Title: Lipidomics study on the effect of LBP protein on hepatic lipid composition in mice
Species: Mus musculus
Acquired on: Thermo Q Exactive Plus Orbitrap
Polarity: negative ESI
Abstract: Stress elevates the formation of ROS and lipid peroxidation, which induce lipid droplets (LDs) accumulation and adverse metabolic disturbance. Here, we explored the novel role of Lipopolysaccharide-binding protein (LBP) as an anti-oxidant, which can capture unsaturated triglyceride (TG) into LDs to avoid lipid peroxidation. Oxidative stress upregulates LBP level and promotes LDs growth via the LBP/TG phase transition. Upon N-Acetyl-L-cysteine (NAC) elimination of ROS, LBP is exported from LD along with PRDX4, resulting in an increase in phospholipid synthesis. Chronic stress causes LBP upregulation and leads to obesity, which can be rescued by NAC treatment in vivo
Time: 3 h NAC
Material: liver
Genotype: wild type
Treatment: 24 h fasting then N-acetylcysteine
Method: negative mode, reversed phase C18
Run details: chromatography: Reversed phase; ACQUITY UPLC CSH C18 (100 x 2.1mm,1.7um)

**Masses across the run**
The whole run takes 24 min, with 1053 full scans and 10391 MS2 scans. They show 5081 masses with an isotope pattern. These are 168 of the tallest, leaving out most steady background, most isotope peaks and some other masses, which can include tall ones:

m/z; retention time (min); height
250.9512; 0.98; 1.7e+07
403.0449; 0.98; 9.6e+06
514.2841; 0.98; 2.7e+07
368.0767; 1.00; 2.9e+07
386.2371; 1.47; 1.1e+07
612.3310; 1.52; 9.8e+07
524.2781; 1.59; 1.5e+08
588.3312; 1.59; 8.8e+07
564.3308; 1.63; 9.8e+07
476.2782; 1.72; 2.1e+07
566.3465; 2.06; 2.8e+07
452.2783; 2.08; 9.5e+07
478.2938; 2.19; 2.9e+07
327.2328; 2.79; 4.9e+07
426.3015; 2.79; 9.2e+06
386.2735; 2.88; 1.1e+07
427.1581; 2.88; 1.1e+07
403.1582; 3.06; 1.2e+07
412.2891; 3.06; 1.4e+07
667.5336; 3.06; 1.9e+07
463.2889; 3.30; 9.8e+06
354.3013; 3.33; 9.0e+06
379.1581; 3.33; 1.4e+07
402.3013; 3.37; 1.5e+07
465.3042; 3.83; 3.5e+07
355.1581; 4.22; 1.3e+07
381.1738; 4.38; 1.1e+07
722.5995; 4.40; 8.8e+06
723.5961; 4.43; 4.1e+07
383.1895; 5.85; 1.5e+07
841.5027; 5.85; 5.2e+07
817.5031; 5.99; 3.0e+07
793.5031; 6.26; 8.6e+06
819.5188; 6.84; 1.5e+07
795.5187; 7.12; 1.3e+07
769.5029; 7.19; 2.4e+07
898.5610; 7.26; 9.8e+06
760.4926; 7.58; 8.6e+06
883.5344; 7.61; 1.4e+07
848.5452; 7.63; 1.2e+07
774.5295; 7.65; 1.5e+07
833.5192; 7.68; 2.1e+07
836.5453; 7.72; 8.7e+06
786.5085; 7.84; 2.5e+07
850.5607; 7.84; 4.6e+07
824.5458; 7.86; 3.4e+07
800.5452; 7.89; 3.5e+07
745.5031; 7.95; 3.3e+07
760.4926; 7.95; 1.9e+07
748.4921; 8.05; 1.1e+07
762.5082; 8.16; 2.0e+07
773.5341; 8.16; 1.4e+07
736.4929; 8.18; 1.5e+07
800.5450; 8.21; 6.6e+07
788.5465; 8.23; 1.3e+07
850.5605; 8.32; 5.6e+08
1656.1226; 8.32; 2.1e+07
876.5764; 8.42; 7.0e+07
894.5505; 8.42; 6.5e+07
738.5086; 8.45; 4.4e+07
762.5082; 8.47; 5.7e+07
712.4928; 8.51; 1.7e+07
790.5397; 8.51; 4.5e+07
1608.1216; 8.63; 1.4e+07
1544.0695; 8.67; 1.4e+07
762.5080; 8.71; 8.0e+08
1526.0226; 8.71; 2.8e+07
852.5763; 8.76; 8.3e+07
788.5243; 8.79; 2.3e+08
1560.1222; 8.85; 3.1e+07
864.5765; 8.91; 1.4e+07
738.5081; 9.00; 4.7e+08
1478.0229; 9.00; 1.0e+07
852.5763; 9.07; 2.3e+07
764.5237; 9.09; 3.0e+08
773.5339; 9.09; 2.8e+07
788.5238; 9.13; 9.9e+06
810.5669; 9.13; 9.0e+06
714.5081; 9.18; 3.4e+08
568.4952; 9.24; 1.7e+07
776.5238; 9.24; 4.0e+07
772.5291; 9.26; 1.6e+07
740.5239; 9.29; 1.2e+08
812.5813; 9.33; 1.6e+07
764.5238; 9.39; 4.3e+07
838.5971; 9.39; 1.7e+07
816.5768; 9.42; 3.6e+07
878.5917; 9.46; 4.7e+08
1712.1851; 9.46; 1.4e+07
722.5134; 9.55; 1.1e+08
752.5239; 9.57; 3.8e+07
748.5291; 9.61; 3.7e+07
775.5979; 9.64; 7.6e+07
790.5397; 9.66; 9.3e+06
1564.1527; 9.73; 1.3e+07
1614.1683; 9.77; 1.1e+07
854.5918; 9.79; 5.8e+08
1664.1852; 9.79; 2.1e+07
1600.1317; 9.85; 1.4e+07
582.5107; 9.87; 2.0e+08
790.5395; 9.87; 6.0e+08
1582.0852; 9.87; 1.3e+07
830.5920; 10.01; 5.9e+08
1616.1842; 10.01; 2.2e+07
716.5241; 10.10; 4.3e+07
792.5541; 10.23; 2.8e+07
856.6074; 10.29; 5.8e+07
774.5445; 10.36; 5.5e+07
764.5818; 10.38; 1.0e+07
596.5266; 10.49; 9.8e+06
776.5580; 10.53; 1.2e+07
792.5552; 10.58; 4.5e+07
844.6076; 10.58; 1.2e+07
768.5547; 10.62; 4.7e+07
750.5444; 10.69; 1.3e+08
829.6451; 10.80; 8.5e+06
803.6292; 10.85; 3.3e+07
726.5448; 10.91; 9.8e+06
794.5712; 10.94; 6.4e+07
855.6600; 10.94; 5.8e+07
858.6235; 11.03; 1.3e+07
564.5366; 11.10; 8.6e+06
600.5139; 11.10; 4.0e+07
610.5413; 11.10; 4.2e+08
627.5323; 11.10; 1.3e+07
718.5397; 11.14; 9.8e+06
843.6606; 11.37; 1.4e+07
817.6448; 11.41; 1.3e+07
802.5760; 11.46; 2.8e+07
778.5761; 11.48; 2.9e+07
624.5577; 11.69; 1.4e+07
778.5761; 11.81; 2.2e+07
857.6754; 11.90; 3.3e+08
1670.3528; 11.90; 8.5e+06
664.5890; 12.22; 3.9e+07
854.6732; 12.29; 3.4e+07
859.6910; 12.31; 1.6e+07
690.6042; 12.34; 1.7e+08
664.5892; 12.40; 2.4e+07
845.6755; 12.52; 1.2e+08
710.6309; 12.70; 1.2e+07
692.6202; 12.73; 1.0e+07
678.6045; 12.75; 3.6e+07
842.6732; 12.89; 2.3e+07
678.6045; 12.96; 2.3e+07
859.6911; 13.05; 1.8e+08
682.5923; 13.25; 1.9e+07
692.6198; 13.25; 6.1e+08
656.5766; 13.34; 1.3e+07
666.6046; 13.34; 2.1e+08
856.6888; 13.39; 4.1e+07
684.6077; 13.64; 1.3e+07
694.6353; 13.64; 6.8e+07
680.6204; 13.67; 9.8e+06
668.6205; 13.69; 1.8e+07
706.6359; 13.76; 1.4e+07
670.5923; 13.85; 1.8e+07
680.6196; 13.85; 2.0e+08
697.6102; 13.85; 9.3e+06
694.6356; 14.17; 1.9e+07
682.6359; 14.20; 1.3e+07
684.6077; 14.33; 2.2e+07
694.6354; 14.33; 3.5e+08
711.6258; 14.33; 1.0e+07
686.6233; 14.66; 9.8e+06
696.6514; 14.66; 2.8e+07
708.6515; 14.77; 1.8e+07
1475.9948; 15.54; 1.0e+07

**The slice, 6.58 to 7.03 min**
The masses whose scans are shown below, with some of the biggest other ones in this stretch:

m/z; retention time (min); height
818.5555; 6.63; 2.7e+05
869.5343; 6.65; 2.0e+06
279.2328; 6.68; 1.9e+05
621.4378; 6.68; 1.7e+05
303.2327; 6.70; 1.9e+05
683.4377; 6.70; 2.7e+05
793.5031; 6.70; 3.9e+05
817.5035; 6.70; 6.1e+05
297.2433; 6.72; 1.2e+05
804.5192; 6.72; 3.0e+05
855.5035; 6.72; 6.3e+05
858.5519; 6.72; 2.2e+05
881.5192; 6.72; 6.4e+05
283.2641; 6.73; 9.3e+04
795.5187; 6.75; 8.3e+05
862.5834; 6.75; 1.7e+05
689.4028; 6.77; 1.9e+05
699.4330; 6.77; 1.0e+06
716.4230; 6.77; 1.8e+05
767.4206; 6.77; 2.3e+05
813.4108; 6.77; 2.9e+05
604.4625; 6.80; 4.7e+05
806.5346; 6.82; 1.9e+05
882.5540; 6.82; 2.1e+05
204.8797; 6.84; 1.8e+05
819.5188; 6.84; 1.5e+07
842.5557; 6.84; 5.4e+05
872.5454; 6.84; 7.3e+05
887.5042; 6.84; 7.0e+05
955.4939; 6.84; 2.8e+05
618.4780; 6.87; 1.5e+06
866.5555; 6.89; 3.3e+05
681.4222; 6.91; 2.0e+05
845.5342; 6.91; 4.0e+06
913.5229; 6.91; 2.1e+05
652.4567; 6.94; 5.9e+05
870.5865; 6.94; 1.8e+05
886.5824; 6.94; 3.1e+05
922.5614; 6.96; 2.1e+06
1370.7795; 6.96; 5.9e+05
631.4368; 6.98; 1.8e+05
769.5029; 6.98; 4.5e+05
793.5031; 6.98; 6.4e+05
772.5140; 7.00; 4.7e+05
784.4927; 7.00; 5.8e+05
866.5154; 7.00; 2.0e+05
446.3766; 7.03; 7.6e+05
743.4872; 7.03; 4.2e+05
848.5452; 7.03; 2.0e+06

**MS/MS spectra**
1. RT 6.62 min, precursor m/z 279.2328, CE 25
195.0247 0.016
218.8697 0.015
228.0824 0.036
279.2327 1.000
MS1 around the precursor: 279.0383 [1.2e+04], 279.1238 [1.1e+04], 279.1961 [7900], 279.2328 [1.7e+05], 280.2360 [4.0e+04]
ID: Best ion formula, uncertain: C18H31O2-. May be an in-source fragment.

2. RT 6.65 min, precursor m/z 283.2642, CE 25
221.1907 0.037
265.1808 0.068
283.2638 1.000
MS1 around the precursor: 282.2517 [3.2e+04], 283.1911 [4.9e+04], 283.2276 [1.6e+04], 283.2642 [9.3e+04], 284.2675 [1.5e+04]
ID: Composition C18H35O2-; not identified further. May be an in-source fragment.

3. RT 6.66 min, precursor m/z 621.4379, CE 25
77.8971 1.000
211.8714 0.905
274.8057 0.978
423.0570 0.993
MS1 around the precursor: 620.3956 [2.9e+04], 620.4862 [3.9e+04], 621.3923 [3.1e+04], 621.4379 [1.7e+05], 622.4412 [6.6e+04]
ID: Best ion formula, uncertain: C36H61O8-.

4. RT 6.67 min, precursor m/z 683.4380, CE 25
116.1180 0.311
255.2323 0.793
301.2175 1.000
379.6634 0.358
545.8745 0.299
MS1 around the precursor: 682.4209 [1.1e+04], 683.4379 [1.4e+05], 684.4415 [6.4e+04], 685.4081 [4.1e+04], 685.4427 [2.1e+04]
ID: Composition C37H63O11-; not identified further. Confidence 0.92.
Annotated peaks: 255.2323: C16H31O2-; 301.2175: C20H29O2-

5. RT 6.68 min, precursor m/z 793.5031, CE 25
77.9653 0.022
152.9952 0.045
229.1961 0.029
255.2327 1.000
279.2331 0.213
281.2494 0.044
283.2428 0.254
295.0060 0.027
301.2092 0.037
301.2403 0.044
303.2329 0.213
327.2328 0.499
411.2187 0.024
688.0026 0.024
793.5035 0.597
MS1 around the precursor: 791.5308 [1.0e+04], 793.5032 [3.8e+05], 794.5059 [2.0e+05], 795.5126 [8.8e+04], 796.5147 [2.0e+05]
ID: Lipid: PG 38:6 (C44H75O10P, [M-H]-).
Annotated peaks: 152.9952: C3H6O5P-; 255.2327: C16H31O2-; 279.2331: C18H31O2-; 283.2428: C21H31-; 303.2329: C20H31O2-; 327.2328: C22H31O2-; 793.5035: C44H74O10P- precursor

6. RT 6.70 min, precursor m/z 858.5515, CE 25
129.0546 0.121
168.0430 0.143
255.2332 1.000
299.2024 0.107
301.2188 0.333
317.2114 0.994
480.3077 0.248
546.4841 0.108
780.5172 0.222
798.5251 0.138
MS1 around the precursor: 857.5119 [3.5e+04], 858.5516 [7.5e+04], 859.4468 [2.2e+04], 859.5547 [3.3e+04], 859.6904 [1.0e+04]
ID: Tentatively the lipid PC 36:4;O2 (C44H80NO10P, [M+HCOO]-). Confidence 0.60.
Annotated peaks: 129.0546: C6H9O3-; 168.0430: C4H11NO4P-; 255.2332: C16H31O2-; 317.2114: C20H29O3-; 480.3077: C23H47NO7P-; 780.5172: C43H75NO9P- (C2H6O3 lost)

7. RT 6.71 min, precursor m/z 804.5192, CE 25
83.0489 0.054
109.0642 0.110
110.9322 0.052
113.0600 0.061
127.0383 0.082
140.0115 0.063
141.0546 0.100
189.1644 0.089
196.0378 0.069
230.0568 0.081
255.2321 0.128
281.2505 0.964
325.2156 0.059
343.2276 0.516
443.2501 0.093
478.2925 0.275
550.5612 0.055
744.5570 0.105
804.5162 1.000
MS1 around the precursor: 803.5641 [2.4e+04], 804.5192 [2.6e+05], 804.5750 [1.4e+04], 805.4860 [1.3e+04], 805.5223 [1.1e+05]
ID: Composition C45H75NO9P-; not identified further.

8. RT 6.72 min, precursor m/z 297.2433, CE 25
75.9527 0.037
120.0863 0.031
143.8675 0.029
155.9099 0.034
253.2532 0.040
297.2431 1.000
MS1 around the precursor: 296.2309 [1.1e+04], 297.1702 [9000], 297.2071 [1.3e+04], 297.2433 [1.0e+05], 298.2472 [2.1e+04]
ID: Composition C18H33O3-; not identified further.

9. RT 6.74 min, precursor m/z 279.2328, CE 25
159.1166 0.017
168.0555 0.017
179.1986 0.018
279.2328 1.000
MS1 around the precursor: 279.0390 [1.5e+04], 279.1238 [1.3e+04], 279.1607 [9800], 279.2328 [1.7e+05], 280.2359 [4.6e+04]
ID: Best ion formula, uncertain: C18H31O2-. May be an in-source fragment.

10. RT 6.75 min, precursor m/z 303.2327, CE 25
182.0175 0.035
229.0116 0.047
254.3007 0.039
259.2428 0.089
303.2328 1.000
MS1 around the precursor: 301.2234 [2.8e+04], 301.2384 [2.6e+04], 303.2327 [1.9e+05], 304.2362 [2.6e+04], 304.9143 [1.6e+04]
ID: Best ion formula, uncertain: C20H31O2-. May be an in-source fragment.

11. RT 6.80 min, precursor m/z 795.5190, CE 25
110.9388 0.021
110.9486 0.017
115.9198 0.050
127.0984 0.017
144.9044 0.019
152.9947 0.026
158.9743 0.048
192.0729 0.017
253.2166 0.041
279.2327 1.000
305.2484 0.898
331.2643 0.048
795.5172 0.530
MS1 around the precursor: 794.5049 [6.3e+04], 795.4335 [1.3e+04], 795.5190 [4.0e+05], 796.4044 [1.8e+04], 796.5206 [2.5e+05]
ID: [M-H]- of PG 18:2_20:3, C44H77O10P (rule-based lipid annotation).
Annotated peaks: 253.2166: C16H29O2-; 279.2327: C18H31O2-; 305.2484: C20H33O2-; 331.2643: C22H35O2-; 795.5172: C44H76O10P- precursor

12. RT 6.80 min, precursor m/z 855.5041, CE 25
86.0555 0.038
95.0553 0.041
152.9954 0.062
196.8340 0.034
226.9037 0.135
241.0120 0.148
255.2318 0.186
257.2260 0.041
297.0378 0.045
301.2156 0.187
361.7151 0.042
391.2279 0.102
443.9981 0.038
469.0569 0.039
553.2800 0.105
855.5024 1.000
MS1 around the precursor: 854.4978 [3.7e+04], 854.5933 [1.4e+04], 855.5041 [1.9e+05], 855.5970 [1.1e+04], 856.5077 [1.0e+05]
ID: phosphatidylinositol; PI 16:0_20:5; C45H77O13P; [M-H]-.
Annotated peaks: 152.9954: C3H6O5P-; 241.0120: C6H10O8P-; 255.2318: C16H31O2-; 297.0378: C9H14O9P-; 391.2279: C26H31O3-; 855.5024: C45H76O13P- precursor

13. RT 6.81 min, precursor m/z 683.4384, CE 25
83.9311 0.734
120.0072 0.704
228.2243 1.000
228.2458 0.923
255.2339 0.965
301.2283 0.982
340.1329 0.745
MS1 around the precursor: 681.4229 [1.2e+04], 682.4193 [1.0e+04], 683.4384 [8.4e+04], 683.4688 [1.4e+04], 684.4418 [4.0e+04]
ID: Best ion formula, uncertain: C37H63O11-. This scan alone may not settle the call.

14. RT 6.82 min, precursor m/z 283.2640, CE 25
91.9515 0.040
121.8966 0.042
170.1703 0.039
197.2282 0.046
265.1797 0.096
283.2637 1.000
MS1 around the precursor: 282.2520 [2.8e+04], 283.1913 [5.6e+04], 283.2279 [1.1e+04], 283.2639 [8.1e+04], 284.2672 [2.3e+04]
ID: Best ion formula, uncertain: C18H35O2-. May be an in-source fragment. The spectrum may be mixed.

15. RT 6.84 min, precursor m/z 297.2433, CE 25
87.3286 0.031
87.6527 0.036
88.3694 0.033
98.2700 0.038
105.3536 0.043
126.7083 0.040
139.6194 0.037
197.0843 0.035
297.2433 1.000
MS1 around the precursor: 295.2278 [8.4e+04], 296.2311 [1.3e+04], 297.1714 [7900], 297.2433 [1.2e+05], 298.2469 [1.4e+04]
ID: Best ion formula, uncertain: C18H33O3-. This scan alone may not settle the call.

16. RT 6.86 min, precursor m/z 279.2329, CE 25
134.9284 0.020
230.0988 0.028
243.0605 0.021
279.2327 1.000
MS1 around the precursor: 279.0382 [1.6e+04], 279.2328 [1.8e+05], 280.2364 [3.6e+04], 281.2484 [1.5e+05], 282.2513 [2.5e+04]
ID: Best ion formula, uncertain: C18H31O2-. May be an in-source fragment.

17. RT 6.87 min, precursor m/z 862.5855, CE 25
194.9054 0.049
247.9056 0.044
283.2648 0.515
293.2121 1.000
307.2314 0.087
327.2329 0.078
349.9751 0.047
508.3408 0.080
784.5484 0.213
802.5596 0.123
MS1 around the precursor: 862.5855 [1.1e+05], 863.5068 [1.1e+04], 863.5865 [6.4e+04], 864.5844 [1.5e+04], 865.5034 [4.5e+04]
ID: Tentatively the lipid PC 36:2;O2 (C44H84NO10P, [M+HCOO]-). Confidence 0.52.
Annotated peaks: 283.2648: C18H35O2-; 293.2121: C18H29O3-; 327.2329: C22H31O2-; 508.3408: C25H51NO7P-; 784.5484: C43H79NO9P- (C2H6O3 lost); 802.5596: C43H81NO10P- (C2H4O2 lost)

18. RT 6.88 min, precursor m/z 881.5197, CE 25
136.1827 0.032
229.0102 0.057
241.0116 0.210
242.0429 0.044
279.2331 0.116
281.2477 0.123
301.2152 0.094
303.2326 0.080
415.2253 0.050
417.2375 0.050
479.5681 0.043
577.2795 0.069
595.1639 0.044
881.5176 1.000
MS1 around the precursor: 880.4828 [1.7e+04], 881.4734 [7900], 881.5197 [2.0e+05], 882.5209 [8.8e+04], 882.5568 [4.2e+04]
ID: Lipid: PI 38:6 (C47H79O13P, [M-H]-). Sum composition; the individual chains are not resolved.
Annotated peaks: 241.0116: C6H10O8P-; 242.0429: C10H10O7-•; 279.2331: C18H31O2-; 281.2477: C18H33O2-; 303.2326: C20H31O2-; 415.2253: C21H36O6P-; 577.2795: C27H46O11P-; 881.5176: C47H78O13P- precursor

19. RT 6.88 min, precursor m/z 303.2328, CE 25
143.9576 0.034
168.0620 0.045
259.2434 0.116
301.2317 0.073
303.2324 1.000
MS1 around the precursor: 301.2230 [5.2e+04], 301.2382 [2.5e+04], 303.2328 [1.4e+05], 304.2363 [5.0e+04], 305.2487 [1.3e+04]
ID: Composition C20H31O2-; not identified further. May be an in-source fragment.

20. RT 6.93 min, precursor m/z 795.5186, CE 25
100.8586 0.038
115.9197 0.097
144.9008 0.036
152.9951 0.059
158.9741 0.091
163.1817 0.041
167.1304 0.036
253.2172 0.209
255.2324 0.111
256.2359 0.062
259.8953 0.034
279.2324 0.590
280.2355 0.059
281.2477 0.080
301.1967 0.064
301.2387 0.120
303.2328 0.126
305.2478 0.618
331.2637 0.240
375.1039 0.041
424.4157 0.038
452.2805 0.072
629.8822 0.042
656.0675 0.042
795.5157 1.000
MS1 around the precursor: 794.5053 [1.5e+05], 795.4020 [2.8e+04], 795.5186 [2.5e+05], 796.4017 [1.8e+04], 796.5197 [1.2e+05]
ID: Fragments are those of a phosphatidylglycerol (or its isomer BMP). Mass fits PG 38:5, C44H77O10P, as [M-H]-. Only the total of carbons and double bonds is known.
Annotated peaks: 152.9951: C3H6O5P-; 253.2172: C16H29O2-; 255.2324: C16H31O2-; 279.2324: C18H31O2-; 281.2477: C18H33O2-; 301.1967: C23H25-; 301.2387: C17H33O4-; 303.2328: C20H31O2-; 305.2478: C20H33O2-; 331.2637: C22H35O2-; 795.5157: C44H76O10P- precursor

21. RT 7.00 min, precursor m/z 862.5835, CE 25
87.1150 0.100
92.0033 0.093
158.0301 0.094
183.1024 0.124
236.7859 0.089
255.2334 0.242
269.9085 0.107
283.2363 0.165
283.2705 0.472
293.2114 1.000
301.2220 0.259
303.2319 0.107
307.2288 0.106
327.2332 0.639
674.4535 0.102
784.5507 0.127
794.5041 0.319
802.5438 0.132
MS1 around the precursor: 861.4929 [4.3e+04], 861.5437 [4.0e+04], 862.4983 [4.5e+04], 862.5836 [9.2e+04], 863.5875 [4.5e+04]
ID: C45H85NO12P-; most likely C44H84NO10P as [M+HCOO]-. No structure assigned. This scan alone may not settle the call. Confidence 0.83.
Annotated peaks: 158.0301: C2H8NO7-; 183.1024: C10H15O3-; 255.2334: C16H31O2-; 293.2114: C18H29O3-; 303.2319: C20H31O2-; 327.2332: C22H31O2-; 674.4535: C36H67O9P-•; 784.5507: C43H79NO9P- (C2H6O3 lost)

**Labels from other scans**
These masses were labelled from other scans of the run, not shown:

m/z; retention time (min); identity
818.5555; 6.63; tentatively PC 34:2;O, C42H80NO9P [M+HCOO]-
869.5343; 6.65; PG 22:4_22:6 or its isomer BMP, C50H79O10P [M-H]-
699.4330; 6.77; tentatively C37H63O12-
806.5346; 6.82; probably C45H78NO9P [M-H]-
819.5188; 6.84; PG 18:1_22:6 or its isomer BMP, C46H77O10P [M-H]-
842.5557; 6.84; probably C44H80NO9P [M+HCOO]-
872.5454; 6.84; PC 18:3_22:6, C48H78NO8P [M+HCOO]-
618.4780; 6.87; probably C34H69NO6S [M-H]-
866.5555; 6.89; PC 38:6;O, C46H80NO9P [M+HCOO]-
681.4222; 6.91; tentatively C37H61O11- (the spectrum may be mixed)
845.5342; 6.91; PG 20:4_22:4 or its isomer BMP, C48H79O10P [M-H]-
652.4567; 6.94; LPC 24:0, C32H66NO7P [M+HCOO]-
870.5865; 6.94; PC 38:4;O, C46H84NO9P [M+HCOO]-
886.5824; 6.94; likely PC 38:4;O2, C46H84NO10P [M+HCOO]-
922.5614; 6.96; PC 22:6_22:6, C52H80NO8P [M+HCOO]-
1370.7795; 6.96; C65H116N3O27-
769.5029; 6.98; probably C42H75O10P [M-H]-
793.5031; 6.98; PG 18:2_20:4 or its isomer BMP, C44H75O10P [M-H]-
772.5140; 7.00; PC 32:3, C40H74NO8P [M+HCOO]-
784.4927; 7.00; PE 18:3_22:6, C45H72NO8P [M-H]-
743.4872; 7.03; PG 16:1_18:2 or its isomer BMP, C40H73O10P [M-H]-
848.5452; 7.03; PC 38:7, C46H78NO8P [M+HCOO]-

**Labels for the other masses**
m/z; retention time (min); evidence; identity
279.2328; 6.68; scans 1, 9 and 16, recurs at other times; tentatively C18H31O2- (perhaps background, or a peak's tail)
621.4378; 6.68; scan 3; tentatively C36H61O8-
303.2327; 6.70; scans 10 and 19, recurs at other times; tentatively C20H31O2- (perhaps background, or a peak's tail)
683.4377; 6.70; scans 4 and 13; C37H63O11-
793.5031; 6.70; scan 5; PG 38:6 or its isomer BMP, C44H75O10P [M-H]-
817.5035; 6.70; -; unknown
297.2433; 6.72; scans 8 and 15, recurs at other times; probably C18H33O3- (perhaps background, or a peak's tail)
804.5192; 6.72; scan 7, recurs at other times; probably C45H75NO9P- (perhaps background, or a peak's tail)
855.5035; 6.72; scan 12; PI 16:0_20:5, C45H77O13P [M-H]-
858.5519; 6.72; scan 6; tentatively PC 36:4;O2, C44H80NO10P [M+HCOO]-
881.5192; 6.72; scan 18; PI 38:6, C47H79O13P [M-H]-
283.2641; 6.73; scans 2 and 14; probably C18H35O2-
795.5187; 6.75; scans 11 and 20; PG 18:2_20:3 or its isomer BMP, C44H77O10P [M-H]-
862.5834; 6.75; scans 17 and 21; tentatively PC 36:2;O2, C44H84NO10P [M+HCOO]-
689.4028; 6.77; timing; probably [M+Cl]- of the molecule that gives 699.4330 (tentatively C36H62O10)
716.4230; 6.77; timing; probably [M+NO3]- of the molecule that gives 699.4330 (tentatively C36H62O10)
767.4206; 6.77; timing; probably [M+HCOO+HCOONa]- of the molecule that gives 699.4330 (tentatively C36H62O10)
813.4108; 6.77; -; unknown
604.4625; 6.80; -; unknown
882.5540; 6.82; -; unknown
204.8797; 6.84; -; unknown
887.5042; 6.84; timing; probably [M-H+HCOONa]- of the molecule that gives 819.5188 (PG 18:1_22:6 or its isomer BMP)
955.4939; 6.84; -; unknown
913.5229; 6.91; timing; probably [M-H+HCOONa]- of the molecule that gives 845.5342 (PG 20:4_22:4 or its isomer BMP)
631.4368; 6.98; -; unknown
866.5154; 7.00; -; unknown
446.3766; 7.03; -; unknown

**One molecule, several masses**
- At 6.77 min, 4 masses probably come from one molecule, C36H62O10: 699.4330 [M+HCOO]-, 689.4028 [M+Cl]-, 716.4230 [M+NO3]- and 767.4206 [M+HCOO+HCOONa]-.
- At 6.84 min, 2 masses probably come from one molecule, PG 18:1_22:6 or its isomer BMP (C46H77O10P): 819.5188 [M-H]- and 887.5042 [M-H+HCOONa]-.
- At 6.91 min, 2 masses probably come from one molecule, PG 20:4_22:4 or its isomer BMP (C48H79O10P): 845.5342 [M-H]- and 913.5229 [M-H+HCOONa]-.